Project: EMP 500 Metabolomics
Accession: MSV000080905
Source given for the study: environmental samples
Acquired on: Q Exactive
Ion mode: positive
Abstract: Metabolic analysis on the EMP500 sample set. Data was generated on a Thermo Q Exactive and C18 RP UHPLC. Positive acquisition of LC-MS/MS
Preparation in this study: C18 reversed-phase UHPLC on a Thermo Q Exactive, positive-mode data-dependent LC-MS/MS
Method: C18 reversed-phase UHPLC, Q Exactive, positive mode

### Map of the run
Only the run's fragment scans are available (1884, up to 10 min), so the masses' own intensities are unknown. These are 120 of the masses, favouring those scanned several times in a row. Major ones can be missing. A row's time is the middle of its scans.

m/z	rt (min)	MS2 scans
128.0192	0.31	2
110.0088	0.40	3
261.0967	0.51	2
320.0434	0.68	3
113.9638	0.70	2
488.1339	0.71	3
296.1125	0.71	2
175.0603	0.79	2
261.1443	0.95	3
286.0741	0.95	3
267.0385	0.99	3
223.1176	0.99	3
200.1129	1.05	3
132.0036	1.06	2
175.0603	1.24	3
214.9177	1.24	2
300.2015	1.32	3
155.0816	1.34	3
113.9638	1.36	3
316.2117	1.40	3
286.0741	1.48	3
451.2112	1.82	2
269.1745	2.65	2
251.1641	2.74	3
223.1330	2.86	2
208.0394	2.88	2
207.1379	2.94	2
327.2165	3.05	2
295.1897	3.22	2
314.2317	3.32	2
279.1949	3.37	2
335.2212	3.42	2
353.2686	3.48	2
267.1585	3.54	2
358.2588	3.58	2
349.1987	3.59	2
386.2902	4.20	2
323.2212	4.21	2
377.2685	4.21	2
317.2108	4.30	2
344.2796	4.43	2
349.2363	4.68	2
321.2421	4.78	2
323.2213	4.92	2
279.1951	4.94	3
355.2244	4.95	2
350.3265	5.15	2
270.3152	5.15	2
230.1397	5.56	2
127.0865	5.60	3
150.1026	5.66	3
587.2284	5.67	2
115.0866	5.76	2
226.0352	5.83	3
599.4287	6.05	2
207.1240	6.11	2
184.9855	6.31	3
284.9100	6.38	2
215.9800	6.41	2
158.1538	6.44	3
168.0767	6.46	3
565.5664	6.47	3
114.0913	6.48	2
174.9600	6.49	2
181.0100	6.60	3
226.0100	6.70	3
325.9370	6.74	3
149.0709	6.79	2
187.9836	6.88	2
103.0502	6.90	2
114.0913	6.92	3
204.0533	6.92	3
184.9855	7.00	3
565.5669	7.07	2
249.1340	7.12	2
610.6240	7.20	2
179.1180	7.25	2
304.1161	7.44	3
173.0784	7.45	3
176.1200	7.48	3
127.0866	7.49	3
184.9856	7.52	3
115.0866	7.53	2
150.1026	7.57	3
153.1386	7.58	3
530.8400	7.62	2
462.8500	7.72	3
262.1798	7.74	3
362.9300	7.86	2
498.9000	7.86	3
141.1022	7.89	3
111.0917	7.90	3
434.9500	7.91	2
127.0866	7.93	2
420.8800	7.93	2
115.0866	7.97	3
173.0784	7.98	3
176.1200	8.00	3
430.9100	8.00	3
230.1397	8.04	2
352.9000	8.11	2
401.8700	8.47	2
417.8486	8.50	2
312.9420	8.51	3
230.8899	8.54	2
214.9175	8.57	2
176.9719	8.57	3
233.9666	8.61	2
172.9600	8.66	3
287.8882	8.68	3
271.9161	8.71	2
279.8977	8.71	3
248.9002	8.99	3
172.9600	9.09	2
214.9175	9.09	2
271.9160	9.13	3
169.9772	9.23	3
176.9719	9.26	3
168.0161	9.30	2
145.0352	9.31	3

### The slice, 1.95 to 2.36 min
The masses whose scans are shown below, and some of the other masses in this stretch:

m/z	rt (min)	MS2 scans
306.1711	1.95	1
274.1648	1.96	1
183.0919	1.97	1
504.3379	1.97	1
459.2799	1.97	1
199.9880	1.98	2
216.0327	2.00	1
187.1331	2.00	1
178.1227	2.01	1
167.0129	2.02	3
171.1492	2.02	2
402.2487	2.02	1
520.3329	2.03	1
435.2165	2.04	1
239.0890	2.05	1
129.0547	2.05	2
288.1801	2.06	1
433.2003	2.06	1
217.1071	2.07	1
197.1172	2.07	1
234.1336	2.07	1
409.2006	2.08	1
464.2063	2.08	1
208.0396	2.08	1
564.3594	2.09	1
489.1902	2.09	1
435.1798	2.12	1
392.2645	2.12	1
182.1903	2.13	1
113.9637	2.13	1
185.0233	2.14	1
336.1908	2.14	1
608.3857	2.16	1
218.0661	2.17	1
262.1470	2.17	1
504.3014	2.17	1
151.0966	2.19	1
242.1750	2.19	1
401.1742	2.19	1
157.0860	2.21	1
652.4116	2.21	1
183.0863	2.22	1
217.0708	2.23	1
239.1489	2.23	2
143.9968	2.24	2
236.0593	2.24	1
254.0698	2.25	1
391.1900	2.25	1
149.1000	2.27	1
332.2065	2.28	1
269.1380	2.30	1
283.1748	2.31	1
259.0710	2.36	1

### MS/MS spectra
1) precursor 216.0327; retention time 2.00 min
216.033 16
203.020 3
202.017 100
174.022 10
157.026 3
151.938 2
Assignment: Likely formula C8H9NO4S ([M+H]+, ion C8H10NO4S+). (p = 0.99).
Fragment ions:
174.022: C6H8NO3S+
202.017: C7H8NO4S+
216.033: C8H10NO4S+ (precursor)

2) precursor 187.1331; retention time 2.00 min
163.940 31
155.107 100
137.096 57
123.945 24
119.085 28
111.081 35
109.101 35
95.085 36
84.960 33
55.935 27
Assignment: Likely formula C10H18O3 ([M+H]+, ion C10H19O3+). (p = 0.97).
Fragment ions:
95.085: C7H11+
109.101: C8H13+
111.081: C7H11O+
119.085: C9H11+
137.096: C9H13O+
155.107: C9H15O2+

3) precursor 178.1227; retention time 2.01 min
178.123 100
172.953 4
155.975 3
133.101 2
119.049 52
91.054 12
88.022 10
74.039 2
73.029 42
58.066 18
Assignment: Ion formula C11H16NO+; adduct and structure open. (p = 1.00).
Fragment ions:
58.066: C3H8N+
91.054: C7H7+
119.049: C8H7O+
133.101: C10H13+
178.123: C11H16NO+ (precursor)
Candidates for C11H16NO [M]+, with the chance of each:
trimethyl(phenacyl)azanium, C[N+](C)(C)CC(=O)c1ccccc1 (0.40)
(2-formylphenyl)methyl-trimethylazanium, C[N+](C)(C)Cc1ccccc1C=O (0.14)
(3-formylphenyl)methyl-trimethylazanium, C[N+](C)(C)Cc1cccc(C=O)c1 (0.10)
(4-formylphenyl)methyl-trimethylazanium, C[N+](C)(C)Cc1ccc(C=O)cc1 (0.03)
none of these (0.33)

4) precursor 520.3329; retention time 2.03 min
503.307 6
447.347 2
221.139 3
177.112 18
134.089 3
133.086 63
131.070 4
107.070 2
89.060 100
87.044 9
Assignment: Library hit: undecaethylene glycol; C22H46O12; [M+NH4]+; OCCOCCOCCOCCOCCOCCOCCOCCOCCOCCOCCO. Stereochemistry is not determined. Class: Organic oxygen compounds > Organooxygen compounds.
Fragment ions:
87.044: C4H7O2+
89.060: C4H9O2+ from *CCOCCO
131.070: C6H11O3+
133.086: C6H13O3+ from *CCOCCOCCO
177.112: C8H17O4+ from *CCOCCOCCOCCO
221.139: C10H21O5+ from *CCOCCOCCOCCOCCO
503.307: C22H47O12+

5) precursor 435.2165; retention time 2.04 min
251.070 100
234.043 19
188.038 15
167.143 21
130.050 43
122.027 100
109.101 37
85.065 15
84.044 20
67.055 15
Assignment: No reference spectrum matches. Tentative formulas, best first: C19H35N2O7S+, score 0.18. By mass alone: 130.050 C5H8NO3+, 109.101 C8H13+, 85.065 C5H9O+, 84.044 C4H6NO+, 67.055 C5H7+. Often a marker: 84.044 (glutamate or glutamine fragment); isomers are possible.

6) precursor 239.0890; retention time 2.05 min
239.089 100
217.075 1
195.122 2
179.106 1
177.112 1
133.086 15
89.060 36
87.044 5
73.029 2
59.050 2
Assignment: [M+Na]+ of C10H16O5; best candidate, uncertain: Lactone G (AA-DEG), O=C1CCCCC(=O)OCCOCCO1. This ion alone may not settle the call. (p = 0.58).
Fragment ions:
59.050: C3H7O+
73.029: C3H5O2+
87.044: C4H7O2+
89.060: C4H9O2+
133.086: C6H13O3+
239.089: C10H16NaO5+ (precursor)

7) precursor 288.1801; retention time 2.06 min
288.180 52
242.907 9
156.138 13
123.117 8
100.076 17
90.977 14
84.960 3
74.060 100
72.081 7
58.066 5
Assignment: Likely formula C14H25NO5 ([M+H]+, ion C14H26NO5+). (p = 0.98).
Fragment ions:
58.066: C3H8N+
72.081: C4H10N+
74.060: C3H8NO+
100.076: C5H10NO+
123.117: C9H15+
156.138: C9H18NO+
288.180: C14H26NO5+ (precursor)
Candidates for C14H25NO5 [M+H]+, with the chance of each:
COC(=O)CCC(=O)OC1CC(C)(C)N(O)C(C)(C)C1 (0.16)
CC1(C)CC(OC(=O)CCCC(=O)O)CC(C)(C)N1O (in silico) (0.11)
CC(CC(=O)O)C(=O)OC1CC(C)(C)N(O)C(C)(C)C1 (0.04)
none of these (0.69)

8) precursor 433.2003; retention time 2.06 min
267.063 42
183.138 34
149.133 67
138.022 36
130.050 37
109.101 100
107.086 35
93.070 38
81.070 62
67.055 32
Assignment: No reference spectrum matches. Tentative formulas, best first: C19H33N2O7S+, score 0.26. By mass alone: 149.133 C11H17+, 130.050 C5H8NO3+, 109.101 C8H13+, 107.086 C8H11+, 93.070 C7H9+, 81.070 C6H9+, 67.055 C5H7+.

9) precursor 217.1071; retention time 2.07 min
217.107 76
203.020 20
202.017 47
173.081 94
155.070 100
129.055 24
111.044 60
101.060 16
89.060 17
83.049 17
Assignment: Appears at about the same time as scan 6, and the two masses fit one molecule, C10H16O5, as [M+Na]+ there and [M+H]+ here. The ion is then C10H17O5+.
Fragment ions:
83.049: C5H7O+
89.060: C4H9O2+
101.060: C5H9O2+
111.044: C6H7O2+
129.055: C6H9O3+
155.070: C8H11O3+
173.081: C8H13O4+
217.107: C10H17O5+ (precursor)

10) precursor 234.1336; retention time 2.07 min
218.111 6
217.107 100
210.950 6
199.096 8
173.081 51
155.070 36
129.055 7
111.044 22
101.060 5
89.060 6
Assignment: Comes out with scan 6, and the two masses fit one molecule, C10H16O5, as [M+Na]+ there and [M+NH4]+ here. So this ion is probably C10H20NO5+.
Fragment ions:
89.060: C4H9O2+
101.060: C5H9O2+
111.044: C6H7O2+
129.055: C6H9O3+
155.070: C8H11O3+
173.081: C8H13O4+
199.096: C10H15O4+
217.107: C10H17O5+

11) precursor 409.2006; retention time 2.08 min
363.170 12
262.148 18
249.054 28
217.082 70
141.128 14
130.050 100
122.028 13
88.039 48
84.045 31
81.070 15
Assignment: Likely formula C17H32N2O7S ([M+H]+, ion C17H33N2O7S+). (p = 0.78). Class: Carboxylic acids and derivatives.
Fragment ions:
81.070: C6H9+
84.045: C4H6NO+
88.039: C3H6NO2+
122.028: C3H8NO2S+
130.050: C5H8NO3+
141.128: C9H17O+
217.082: C8H13N2O5+
249.054: C8H13N2O5S+
262.148: C12H24NO3S+

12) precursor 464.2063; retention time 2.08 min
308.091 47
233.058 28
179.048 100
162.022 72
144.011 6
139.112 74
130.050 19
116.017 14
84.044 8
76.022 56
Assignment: Likely formula C19H33N3O8S ([M+H]+, ion C19H34N3O8S+). (p = 0.99). Class: Carboxylic acids and derivatives.
Fragment ions:
76.022: C2H6NS+
84.044: C4H6NO+
116.017: C4H6NOS+
130.050: C5H8NO3+
139.112: C9H15O+
144.011: C5H6NO2S+
162.022: C5H8NO3S+
308.091: C10H18N3O6S+
Candidates for C19H33N3O8S [M+H]+, with the chance of each:
GSHNA, CCCCCC1OC(O)CC1SCC(NC(=O)CCC(N)C(=O)O)C(=O)NCC(=O)O (0.43)
4-hydroxynonenal glutathione, CCCCCC(O)C(CC=O)SCC(NC(=O)CCC(N)C(=O)O)C(=O)NCC(=O)O (0.22)
CCCCCC(O)CC=C(O)NC(CCC(=O)NC(CS)C(=O)NCC(=O)O)C(=O)O (0.03)
none of these (0.32)

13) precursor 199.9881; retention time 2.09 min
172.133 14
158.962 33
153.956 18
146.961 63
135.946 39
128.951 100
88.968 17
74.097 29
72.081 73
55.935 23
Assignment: Likely inorganic or metal-containing ion. (p = 0.80)

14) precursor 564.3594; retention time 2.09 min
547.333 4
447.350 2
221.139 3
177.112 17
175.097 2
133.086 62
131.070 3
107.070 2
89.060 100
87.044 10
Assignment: Level 2: dodecaethylene glycol | C24H50O13 | [M+NH4]+ | OCCOCCOCCOCCOCCOCCOCCOCCOCCOCCOCCOCCO.
Fragment ions:
87.044: C4H7O2+
89.060: C4H9O2+ from *CCOCCO
131.070: C6H11O3+
133.086: C6H13O3+ from *CCOCCOCCO
175.097: C8H15O4+
177.112: C8H17O4+ from *CCOCCOCCOCCO
221.139: C10H21O5+ from *CCOCCOCCOCCOCCO
547.333: C24H51O13+

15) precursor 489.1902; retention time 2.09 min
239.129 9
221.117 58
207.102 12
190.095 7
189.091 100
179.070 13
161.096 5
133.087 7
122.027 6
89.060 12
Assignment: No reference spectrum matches. Tentative formulas, best first: C21H33N2O9S+, score 0.40. By mass alone: 133.087 C6H13O3+, 89.060 C4H9O2+.

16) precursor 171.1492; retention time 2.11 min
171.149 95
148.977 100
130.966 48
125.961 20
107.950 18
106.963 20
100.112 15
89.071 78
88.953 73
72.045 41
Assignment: Likely formula C9H18N2O ([M+H]+, ion C9H19N2O+). Some main peaks are unassigned, so the spectrum may be mixed.

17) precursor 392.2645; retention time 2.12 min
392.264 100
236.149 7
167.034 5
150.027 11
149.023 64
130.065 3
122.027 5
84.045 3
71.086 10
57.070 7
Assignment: Ion formula probably C19H38NO7+. This spectrum alone may not be enough to confirm it. (p = 0.54).
Fragment ions:
57.070: C4H9+
71.086: C5H11+
149.023: C8H5O3+
167.034: C8H7O4+
236.149: C10H22NO5+
392.264: C19H38NO7+ (precursor)

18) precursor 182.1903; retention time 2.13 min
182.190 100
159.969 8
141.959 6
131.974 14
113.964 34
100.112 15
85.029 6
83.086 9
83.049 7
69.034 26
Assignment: Ion formula probably C12H24N+.

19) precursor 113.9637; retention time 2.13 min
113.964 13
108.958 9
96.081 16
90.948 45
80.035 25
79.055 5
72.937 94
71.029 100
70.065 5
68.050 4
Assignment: Reads as iron adduct ion (FeC2H4NO+). (p = 0.97)

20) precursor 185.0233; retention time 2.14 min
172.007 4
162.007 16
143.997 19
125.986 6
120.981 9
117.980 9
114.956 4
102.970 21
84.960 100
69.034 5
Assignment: Reads as calcium adduct ion (CaC5H9N2O3+). (p = 0.93)

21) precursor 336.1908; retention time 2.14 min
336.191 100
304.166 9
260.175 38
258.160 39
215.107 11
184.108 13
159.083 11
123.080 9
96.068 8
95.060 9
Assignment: Likely formula C17H25N3O4 ([M+H]+, ion C17H26N3O4+). This scan alone may not settle the call. (p = 0.75).
Fragment ions:
95.060: C5H7N2+
123.080: C8H11O+
184.108: C8H14N3O2+
215.107: C14H15O2+
258.160: C15H20N3O+
260.175: C15H22N3O+
304.166: C16H22N3O3+
336.191: C17H26N3O4+ (precursor)
Candidates for C17H25N3O4 [M+H]+, with the chance of each:
Gly-Leu-Phe, CC(C)CC(NC(=O)CN)C(=O)NC(Cc1ccccc1)C(=O)O (0.25)
Leu-Gly-Phe, CC(C)CC(N)C(=O)NCC(=O)NC(Cc1ccccc1)C(=O)O (0.14)
Val-Ala-Phe, CC(NC(=O)C(N)C(C)C)C(=O)NC(Cc1ccccc1)C(=O)O (0.05)
Gly-Ile-Phe, CCC(C)C(NC(=O)CN)C(=O)NC(Cc1ccccc1)C(=O)O (0.04)
none of these (0.52)

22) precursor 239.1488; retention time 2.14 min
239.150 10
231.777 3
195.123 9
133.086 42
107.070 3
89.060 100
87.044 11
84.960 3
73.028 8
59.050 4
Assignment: [M+H]+ of C10H22O6, probably pentaethylene glycol, OCCOCCOCCOCCOCCO. (p = 0.86). Class: Organooxygen compounds.
Fragment ions:
73.028: C3H5O2+
87.044: C4H7O2+
89.060: C4H9O2+ from *CCOCCO
133.086: C6H13O3+ from *CCOCCOCCO
195.123: C8H19O5+
239.150: C10H23O6+ (precursor)
Candidates for C10H22O6 [M+H]+, with the chance of each:
pentaethylene glycol, OCCOCCOCCOCCOCCO (0.86)
none of these (0.14)

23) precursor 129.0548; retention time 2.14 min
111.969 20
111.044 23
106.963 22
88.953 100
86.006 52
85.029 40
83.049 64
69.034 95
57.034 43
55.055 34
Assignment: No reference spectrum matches. No formula scored well. Precursor loses H2O to 111.044, CH2O2 to 83.049, C2H4O2 to 69.034, C2H2O3 to 55.055. By mass alone: 85.029 C4H5O2+, 69.034 C4H5O+, 57.034 C3H5O+, 55.055 C4H7+.

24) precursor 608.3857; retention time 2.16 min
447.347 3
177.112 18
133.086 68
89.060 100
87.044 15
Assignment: Tentative: HO-PEG13-OH (C26H54O14, [M+NH4]+), OCCOCCOCCOCCOCCOCCOCCOCCOCCOCCOCCOCCOCCO, or a close isomer.
Fragment ions:
87.044: C4H7O2+
89.060: C4H9O2+
133.086: C6H13O3+
177.112: C8H17O4+

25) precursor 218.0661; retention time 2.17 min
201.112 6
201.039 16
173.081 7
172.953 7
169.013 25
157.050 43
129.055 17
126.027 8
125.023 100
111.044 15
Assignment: Ion formula probably C8H12NO6+. This ion alone may not settle the call. (p = 0.69).
Fragment ions:
111.044: C6H7O2+
125.023: C6H5O3+
129.055: C6H9O3+
157.050: C7H9O4+
169.013: C7H5O5+
201.039: C8H9O6+

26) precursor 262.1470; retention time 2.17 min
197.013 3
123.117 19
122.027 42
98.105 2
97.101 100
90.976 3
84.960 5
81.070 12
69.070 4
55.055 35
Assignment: Likely formula C12H23NO3S ([M+H]+, ion C12H24NO3S+). (p = 0.70).
Fragment ions:
55.055: C4H7+
81.070: C6H9+
97.101: C7H13+
122.027: C3H8NO2S+
123.117: C9H15+

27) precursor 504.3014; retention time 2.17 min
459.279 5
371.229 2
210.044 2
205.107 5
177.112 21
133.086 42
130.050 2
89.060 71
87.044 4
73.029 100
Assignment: Likely formula C21H42O12 ([M+NH4]+, ion C21H46NO12+). (p = 0.93).
Fragment ions:
73.029: C3H5O2+
87.044: C4H7O2+
89.060: C4H9O2+
133.086: C6H13O3+
177.112: C8H17O4+
205.107: C9H17O5+
459.279: C20H43O11+

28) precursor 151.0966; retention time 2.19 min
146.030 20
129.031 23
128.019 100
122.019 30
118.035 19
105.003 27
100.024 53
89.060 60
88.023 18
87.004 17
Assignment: Ion formula C6H15O4+; adduct and structure open. Some main peaks are unassigned, so the spectrum may be mixed.

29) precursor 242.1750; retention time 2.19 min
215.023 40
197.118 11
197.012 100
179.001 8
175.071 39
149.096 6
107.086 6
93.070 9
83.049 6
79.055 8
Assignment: Ion formula probably C13H24NO3+. This scan alone may not settle the call. Some main peaks are unassigned, so the spectrum may be mixed.

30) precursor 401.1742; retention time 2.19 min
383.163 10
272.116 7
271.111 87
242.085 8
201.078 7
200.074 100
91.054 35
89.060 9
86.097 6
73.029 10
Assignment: Likely formula C18H28N2O6S ([M+H]+, ion C18H29N2O6S+). (p = 0.96). Class: Carboxylic acids and derivatives.
Fragment ions:
73.029: C3H5O2+
86.097: C5H12N+
89.060: C4H9O2+
91.054: C7H7+
200.074: C9H14NO2S+
242.085: C11H16NO3S+
271.111: C12H19N2O3S+
383.163: C18H27N2O5S+
Candidates for C18H28N2O6S [M+H]+, with the chance of each:
CC(C)(CO)C(O)C(=O)NCCC(=O)NCCS(=O)(=O)Cc1ccccc1 (in silico) (0.20)
none of these (0.80)

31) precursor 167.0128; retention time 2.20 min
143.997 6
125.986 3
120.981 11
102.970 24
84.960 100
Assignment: Reads as calcium adduct ion (CaC5H7N2O2+). (p = 0.89)

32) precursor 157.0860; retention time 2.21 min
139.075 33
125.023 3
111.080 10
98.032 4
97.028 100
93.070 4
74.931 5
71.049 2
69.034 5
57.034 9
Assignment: Ion formula C8H13O3+; adduct and structure open. (p = 1.00).
Fragment ions:
57.034: C3H5O+
69.034: C4H5O+
93.070: C7H9+
97.028: C5H5O2+
111.080: C7H11O+
139.075: C8H11O2+

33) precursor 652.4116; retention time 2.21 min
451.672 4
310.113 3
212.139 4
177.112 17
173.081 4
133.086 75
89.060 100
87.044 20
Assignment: [M+NH4]+ of C28H58O15, probably HO-PEG14-OH, OCCOCCOCCOCCOCCOCCOCCOCCOCCOCCOCCOCCOCCOCCO. (p = 0.85). Class: Organooxygen compounds.
Fragment ions:
87.044: C4H7O2+
89.060: C4H9O2+ from *CCOCCO
133.086: C6H13O3+ from *CCOCCOCCO
177.112: C8H17O4+ from *CCOCCOCCOCCO
Candidates for C28H58O15 [M+NH4]+, with the chance of each:
HO-PEG14-OH, OCCOCCOCCOCCOCCOCCOCCOCCOCCOCCOCCOCCOCCOCCO (0.85)
none of these (0.15)

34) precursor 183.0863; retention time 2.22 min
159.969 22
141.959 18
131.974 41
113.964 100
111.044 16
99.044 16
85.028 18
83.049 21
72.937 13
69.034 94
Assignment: Ion formula C6H15O6+; adduct and structure open. (p = 1.00).
Fragment ions:
69.034: C4H5O+
83.049: C5H7O+
85.028: C4H5O2+
99.044: C5H7O2+
111.044: C6H7O2+

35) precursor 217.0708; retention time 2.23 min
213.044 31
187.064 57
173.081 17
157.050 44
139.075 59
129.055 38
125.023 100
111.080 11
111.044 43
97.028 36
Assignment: Likely formula C9H12O6 ([M+H]+, ion C9H13O6+). (p = 0.77).
Fragment ions:
97.028: C5H5O2+
111.044: C6H7O2+
111.080: C7H11O+
125.023: C6H5O3+
129.055: C6H9O3+
139.075: C8H11O2+
157.050: C7H9O4+
173.081: C8H13O4+
Candidates for C9H12O6 [M+H]+, with the chance of each:
COC(=O)CC1(C(=O)OC)CCC(=O)O1 (0.09)
trimethyl (E)-prop-1-ene-1,2,3-tricarboxylate, COC(=O)C=C(CC(=O)OC)C(=O)OC (0.06)
dimethyl (2R)-2-acetyloxy-3-methylidenebutanedioate, C=C(C(=O)OC)C(OC(C)=O)C(=O)OC (0.04)
(5,5-dimethoxy-2-oxofuran-3-yl)methyl acetate, COC1(OC)C=C(COC(C)=O)C(=O)O1 (0.04)
none of these (0.77)

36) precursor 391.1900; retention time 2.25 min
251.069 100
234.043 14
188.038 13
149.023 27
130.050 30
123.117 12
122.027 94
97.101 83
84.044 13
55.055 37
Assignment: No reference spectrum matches. Tentative formulas, best first: C17H31N2O6S+, score 0.24. By mass alone: 130.050 C5H8NO3+, 123.117 C9H15+, 97.101 C7H13+, 84.044 C4H6NO+, 55.055 C4H7+.

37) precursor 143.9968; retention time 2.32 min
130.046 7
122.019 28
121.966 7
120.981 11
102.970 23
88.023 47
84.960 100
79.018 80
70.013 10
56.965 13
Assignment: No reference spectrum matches. No formula scored well. By mass alone: 79.018 C5H3O+.

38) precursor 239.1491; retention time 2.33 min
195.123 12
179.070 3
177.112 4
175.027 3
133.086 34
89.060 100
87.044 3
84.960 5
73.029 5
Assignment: Ion formula C10H23O6+; adduct and structure open. (p = 1.00). Class: Organooxygen compounds. May be an in-source fragment.
Fragment ions:
73.029: C3H5O2+
89.060: C4H9O2+
133.086: C6H13O3+
195.123: C8H19O5+

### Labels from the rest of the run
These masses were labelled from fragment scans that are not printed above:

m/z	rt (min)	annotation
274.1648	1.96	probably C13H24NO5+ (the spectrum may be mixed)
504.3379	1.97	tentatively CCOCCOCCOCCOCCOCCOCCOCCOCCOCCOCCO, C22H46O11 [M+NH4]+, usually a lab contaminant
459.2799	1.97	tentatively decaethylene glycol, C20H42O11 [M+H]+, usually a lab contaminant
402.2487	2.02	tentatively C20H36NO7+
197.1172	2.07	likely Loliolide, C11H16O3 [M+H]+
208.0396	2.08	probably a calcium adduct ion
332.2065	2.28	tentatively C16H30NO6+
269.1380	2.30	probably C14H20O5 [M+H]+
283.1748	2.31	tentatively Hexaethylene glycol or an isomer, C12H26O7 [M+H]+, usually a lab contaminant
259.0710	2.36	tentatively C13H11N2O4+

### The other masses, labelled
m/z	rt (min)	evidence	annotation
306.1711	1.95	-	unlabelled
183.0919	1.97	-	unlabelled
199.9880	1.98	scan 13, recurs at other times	probably an inorganic or metal-containing ion (perhaps background, or a peak's tail)
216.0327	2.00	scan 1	probably C8H9NO4S [M+H]+
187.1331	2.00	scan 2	probably C10H18O3 [M+H]+
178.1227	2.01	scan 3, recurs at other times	C11H16NO+ (perhaps background, or a peak's tail)
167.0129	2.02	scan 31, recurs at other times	probably a calcium adduct ion (perhaps background, or a peak's tail)
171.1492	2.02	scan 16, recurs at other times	probably C9H18N2O [M+H]+ (the spectrum may be mixed) (perhaps background, or a peak's tail)
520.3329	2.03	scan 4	putatively undecaethylene glycol, C22H46O12 [M+NH4]+, usually a lab contaminant
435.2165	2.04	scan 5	unlabelled
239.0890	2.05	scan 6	tentatively Lactone G (AA-DEG), C10H16O5 [M+Na]+, usually a lab contaminant
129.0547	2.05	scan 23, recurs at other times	unlabelled (perhaps background, or a peak's tail)
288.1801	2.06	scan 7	probably C14H25NO5 [M+H]+
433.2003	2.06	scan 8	unlabelled
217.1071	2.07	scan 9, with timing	probably [M+H]+ of the molecule that gives 239.0890 (tentatively Lactone G (AA-DEG)), usually a lab contaminant
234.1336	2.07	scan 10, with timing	probably [M+NH4]+ of the molecule that gives 239.0890 (tentatively Lactone G (AA-DEG)), usually a lab contaminant
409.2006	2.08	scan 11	probably C17H32N2O7S [M+H]+
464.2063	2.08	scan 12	probably C19H33N3O8S [M+H]+
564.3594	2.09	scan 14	putatively dodecaethylene glycol, C24H50O13 [M+NH4]+, usually a lab contaminant
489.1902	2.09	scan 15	unlabelled
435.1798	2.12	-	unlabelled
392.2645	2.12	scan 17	tentatively C19H38NO7+
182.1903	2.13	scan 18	tentatively C12H24N+
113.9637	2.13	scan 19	probably an iron adduct ion
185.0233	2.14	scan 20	probably a calcium adduct ion
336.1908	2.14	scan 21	probably C17H25N3O4 [M+H]+
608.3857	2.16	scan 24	tentatively HO-PEG13-OH or an isomer, C26H54O14 [M+NH4]+, usually a lab contaminant
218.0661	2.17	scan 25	tentatively C8H12NO6+
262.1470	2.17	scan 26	probably C12H23NO3S [M+H]+
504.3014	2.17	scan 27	probably C21H42O12 [M+NH4]+
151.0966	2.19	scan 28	probably C6H15O4+ (the spectrum may be mixed)
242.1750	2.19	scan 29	tentatively C13H24NO3+ (the spectrum may be mixed)
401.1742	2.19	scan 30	probably C18H28N2O6S [M+H]+
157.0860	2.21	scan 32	C8H13O3+
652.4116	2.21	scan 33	likely HO-PEG14-OH, C28H58O15 [M+NH4]+, usually a lab contaminant
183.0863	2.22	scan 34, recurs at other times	C6H15O6+ (perhaps background, or a peak's tail)
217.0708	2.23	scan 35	probably C9H12O6 [M+H]+
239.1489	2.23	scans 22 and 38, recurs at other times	likely pentaethylene glycol, C10H22O6 [M+H]+, usually a lab contaminant (perhaps background, or a peak's tail)
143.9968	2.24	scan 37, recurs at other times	unlabelled (perhaps background, or a peak's tail)
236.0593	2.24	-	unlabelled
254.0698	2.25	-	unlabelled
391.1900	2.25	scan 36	unlabelled
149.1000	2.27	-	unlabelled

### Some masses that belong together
- At 2.05 min, 3 masses probably come from one molecule, tentatively Lactone G (AA-DEG) (C10H16O5), usually a lab contaminant: 239.0890 [M+Na]+, 217.1071 [M+H]+ and 234.1336 [M+NH4]+.